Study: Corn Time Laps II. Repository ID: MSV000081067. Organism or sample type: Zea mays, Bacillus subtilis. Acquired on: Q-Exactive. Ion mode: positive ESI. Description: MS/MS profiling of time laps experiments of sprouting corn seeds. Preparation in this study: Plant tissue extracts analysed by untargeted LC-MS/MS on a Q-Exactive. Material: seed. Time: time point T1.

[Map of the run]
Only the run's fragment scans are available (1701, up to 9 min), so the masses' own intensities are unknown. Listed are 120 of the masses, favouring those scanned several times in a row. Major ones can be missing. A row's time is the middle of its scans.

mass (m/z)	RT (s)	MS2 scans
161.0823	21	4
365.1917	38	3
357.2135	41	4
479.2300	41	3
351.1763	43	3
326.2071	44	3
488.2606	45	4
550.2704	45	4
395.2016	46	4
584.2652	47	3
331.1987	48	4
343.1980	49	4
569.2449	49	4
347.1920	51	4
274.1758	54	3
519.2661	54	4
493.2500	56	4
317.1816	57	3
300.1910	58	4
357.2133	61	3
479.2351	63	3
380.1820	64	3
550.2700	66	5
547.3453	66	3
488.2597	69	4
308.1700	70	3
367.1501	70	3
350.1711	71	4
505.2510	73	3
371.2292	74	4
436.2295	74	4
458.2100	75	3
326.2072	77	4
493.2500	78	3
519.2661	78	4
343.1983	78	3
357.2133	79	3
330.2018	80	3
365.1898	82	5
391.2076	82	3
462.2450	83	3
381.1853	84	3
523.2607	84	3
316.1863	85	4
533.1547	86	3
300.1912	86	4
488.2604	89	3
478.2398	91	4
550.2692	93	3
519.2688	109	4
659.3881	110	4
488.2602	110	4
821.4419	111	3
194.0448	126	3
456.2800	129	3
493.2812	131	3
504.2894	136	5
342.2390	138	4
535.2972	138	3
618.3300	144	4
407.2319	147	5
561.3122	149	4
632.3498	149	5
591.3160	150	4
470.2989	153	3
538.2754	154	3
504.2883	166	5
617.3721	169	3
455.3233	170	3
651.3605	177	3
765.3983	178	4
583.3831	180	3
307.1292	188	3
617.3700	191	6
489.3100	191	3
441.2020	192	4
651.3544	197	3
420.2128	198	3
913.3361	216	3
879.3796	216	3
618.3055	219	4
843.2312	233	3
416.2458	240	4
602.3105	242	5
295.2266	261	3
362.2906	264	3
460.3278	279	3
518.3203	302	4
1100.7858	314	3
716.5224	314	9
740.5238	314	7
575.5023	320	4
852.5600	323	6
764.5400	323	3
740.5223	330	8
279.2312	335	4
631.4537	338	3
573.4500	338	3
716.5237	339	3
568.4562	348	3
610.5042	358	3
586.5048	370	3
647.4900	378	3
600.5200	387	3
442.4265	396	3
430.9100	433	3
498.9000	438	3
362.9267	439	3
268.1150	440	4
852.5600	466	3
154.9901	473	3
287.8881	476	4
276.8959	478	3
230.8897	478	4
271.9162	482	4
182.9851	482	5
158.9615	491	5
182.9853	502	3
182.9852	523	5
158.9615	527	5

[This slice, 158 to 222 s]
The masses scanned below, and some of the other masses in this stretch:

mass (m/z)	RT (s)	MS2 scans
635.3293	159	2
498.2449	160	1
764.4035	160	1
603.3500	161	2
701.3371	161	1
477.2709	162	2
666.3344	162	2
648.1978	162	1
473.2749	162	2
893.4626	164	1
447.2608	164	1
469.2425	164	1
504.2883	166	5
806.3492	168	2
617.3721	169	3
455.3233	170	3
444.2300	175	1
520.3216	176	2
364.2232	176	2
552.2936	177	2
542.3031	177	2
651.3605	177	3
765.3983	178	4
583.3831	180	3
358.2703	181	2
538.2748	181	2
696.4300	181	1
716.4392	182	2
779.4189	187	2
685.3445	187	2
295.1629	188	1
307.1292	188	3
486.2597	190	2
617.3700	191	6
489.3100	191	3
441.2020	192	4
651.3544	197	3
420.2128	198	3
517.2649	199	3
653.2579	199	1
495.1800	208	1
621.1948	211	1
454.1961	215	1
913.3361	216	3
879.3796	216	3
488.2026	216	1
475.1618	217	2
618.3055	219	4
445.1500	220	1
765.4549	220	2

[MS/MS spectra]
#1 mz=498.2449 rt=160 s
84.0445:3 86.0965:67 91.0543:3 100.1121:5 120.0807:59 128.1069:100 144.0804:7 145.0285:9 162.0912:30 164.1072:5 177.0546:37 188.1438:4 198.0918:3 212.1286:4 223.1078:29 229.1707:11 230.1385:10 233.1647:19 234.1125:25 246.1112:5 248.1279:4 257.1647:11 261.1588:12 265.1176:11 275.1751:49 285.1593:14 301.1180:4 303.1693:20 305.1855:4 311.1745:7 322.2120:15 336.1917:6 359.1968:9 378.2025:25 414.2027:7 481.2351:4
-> Assigned ions: 128.1069 C7H14NO+, 120.0807 C8H10N+, 86.0965 C5H12N+. Ion formula probably C23H36N3O9+. Estimated probability 0.56.

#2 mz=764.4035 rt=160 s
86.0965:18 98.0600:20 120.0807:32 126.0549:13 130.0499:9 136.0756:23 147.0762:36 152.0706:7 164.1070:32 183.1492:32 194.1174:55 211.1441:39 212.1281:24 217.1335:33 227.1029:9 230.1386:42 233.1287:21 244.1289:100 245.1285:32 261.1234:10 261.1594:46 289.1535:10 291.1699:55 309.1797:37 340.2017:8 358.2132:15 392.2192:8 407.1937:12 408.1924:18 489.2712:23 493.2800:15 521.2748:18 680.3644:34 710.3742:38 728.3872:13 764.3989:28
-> Precursor loses 3 H2O to 710.3742. Small ions: 147.0762 C5H11N2O3+, 130.0499 C5H8NO3+, 120.0807 C8H10N+, 86.0965 C5H12N+.

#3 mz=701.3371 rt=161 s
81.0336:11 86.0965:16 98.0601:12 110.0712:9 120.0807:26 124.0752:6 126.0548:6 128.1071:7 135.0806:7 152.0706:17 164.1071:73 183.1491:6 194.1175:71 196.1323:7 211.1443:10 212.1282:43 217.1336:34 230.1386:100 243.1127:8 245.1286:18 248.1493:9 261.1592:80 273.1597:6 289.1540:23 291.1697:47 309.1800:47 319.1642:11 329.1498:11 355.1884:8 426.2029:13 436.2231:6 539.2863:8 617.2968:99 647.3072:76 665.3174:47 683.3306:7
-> Formula candidates: C41H47F2N2O6+ 0.84. The first would be C41H46F2N2O6 as [M+H]+. Assuming C41H47F2N2O6+: fragments: 647.3072 C41H41F2N2O3+, 617.2968 C40H39F2N2O2+, 230.1386 C11H20NO4+. Precursor loses 2 H2O to 665.3174, 3 H2O to 647.3072.

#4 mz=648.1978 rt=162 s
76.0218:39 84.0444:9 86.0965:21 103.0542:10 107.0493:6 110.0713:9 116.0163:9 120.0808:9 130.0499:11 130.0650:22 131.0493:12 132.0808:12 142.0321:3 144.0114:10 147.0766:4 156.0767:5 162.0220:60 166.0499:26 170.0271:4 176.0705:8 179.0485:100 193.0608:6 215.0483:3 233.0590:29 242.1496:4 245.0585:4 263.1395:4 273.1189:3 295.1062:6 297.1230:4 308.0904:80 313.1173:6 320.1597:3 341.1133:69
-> Small ions: 132.0808 C9H10N+, 130.0650 C9H8N+, 130.0499 C5H8NO3+, 103.0542 C8H7+, 86.0965 C5H12N+.

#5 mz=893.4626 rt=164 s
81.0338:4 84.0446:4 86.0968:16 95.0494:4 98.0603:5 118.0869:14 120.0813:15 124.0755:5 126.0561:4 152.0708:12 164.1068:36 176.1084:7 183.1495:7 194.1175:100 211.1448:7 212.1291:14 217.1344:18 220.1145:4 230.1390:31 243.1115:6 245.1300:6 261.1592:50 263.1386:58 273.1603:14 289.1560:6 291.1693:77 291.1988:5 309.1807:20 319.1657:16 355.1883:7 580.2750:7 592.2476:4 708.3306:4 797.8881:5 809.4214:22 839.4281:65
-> Precursor loses 3 H2O to 839.4281. Small ions: 120.0813 C8H10N+, 118.0869 C5H12NO2+, 98.0603 C5H8NO+, 86.0968 C5H12N+.

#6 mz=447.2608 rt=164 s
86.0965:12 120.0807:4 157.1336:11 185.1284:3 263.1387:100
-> Likely formula C23H34N4O5 ([M+H]+, ion C23H35N4O5+). Estimated probability 0.85. Class: Polypeptides. This scan alone may not settle the call.

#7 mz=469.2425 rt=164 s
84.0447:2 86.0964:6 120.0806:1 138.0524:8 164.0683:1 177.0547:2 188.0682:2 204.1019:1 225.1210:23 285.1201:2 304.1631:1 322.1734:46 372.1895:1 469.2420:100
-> Elutes with scan 6, and together they fit one molecule, C23H34N4O5, as [M+H]+ there and [M+Na]+ here. The ion is then C23H34N4NaO5+.

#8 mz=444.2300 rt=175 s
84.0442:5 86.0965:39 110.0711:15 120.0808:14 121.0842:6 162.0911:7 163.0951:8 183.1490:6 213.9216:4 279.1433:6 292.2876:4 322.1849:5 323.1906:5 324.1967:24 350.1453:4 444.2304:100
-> Formula candidates: C24H34N3O3S+ 0.10. Small ions: 120.0808 C8H10N+, 86.0965 C5H12N+, 84.0442 C4H6NO+.

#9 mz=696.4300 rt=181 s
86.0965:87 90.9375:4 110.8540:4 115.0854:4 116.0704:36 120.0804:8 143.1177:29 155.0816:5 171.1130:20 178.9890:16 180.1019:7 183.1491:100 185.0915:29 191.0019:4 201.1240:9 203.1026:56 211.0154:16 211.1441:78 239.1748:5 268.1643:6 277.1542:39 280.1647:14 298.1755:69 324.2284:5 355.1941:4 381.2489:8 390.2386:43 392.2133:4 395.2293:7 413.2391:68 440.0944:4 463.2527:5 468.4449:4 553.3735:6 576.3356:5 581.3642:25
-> Small ions: 120.0804 C8H10N+, 116.0704 C5H10NO2+, 86.0965 C5H12N+.

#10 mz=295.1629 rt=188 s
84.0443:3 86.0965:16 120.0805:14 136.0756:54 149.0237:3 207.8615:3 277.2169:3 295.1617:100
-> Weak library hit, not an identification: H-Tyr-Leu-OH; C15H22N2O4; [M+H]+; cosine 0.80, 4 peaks. Small ions: 86.0965 C5H12N+, 84.0443 C4H6NO+.

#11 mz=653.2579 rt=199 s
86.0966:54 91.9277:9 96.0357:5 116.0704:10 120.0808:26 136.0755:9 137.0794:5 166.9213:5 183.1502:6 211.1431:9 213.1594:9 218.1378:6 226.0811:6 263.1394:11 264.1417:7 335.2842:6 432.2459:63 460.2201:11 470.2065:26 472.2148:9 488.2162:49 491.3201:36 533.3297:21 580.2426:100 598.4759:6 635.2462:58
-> Precursor loses H2O to 635.2462. Small ions: 120.0808 C8H10N+, 116.0704 C5H10NO2+, 86.0966 C5H12N+.

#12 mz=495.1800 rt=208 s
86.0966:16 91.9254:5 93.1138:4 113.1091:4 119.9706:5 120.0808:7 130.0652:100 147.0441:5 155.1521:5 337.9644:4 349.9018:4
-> Formula candidates: C19H31N2O13+ 0.10. Small ions: 130.0652 C9H8N+, 120.0808 C8H10N+, 86.0966 C5H12N+.

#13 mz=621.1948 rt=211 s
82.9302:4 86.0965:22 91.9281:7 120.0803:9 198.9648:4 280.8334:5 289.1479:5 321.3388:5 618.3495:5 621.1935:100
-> Small ions: 120.0803 C8H10N+, 86.0965 C5H12N+.

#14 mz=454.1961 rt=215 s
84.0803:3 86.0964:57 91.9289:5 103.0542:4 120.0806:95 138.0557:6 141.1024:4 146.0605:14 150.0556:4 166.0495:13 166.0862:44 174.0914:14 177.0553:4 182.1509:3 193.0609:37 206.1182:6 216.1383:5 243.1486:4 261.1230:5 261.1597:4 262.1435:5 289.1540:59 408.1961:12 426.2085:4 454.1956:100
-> Fragments: 289.1540 C16H21N2O3+, 166.0862 C9H12NO2+, 120.0806 C8H10N+, 86.0964 C5H12N+. Ion formula probably C24H28N3O6+. Estimated probability 0.66. Class: Carboxylic acids and derivatives.

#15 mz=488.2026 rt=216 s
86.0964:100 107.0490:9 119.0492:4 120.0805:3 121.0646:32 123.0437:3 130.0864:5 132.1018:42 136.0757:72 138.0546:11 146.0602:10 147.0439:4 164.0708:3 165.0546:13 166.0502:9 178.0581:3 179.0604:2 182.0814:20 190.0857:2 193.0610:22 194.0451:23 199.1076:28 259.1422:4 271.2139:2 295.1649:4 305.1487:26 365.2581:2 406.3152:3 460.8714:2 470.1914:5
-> Likely formula C24H29N3O8 ([M+H]+, ion C24H30N3O8+). Estimated probability 0.90.

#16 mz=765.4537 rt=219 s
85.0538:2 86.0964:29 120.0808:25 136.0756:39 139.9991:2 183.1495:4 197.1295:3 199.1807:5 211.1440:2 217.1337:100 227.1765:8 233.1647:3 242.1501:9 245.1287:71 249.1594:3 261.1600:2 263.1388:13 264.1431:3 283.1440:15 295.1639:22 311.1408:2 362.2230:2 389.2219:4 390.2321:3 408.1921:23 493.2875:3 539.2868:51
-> Fragments: 539.2868 C29H39N4O6+, 245.1287 C14H17N2O2+, 217.1337 C13H17N2O+, 136.0756 C8H10NO+, 120.0808 C8H10N+, 86.0964 C5H12N+. Ion formula probably C41H61N6O8+. Estimated probability 0.66.

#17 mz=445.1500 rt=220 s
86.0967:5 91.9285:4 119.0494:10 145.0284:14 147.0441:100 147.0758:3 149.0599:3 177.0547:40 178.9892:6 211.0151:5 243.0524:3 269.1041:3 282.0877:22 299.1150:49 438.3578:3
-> Formula candidates: C24H21N4O5+ 0.10. Small ions: 86.0967 C5H12N+.

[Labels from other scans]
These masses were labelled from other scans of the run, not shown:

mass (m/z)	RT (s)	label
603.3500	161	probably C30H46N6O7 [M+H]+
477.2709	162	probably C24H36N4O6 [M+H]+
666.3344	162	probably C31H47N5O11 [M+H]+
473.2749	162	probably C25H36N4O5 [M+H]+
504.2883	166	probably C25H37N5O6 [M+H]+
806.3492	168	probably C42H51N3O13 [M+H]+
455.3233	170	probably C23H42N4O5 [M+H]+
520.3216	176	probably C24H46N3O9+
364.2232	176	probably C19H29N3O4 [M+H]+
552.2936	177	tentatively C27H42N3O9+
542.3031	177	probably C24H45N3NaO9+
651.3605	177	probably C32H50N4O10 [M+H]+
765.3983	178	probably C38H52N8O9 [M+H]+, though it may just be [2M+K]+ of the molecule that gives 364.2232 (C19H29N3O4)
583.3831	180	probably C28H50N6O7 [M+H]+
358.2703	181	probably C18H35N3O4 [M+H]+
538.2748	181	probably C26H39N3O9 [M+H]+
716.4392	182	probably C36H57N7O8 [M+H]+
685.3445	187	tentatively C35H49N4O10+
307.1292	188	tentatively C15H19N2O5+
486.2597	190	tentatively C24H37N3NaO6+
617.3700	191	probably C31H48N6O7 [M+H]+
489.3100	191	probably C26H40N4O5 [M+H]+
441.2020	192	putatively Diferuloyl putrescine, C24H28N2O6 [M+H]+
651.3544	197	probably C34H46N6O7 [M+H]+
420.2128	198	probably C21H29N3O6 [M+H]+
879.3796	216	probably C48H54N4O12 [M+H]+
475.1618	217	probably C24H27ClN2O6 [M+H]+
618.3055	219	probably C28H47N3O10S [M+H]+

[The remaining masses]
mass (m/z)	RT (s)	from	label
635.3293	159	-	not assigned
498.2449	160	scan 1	tentatively C23H36N3O9+
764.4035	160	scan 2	not assigned
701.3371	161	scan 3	not assigned
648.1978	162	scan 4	not assigned
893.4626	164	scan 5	not assigned
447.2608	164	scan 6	probably C23H34N4O5 [M+H]+
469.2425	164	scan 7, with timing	probably [M+Na]+ of the molecule that gives 447.2608 (C23H34N4O5)
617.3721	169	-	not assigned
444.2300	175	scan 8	not assigned
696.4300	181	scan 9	not assigned
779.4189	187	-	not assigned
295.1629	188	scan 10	not assigned
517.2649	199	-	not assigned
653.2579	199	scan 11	not assigned
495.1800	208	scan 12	not assigned
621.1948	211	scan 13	not assigned
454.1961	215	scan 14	tentatively C24H28N3O6+
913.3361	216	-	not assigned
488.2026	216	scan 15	probably C24H29N3O8 [M+H]+
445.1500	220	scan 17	not assigned
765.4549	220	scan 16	tentatively C41H61N6O8+

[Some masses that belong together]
- At 164 s, 2 masses probably come from one molecule, C23H34N4O5: 447.2608 [M+H]+ and 469.2425 [M+Na]+.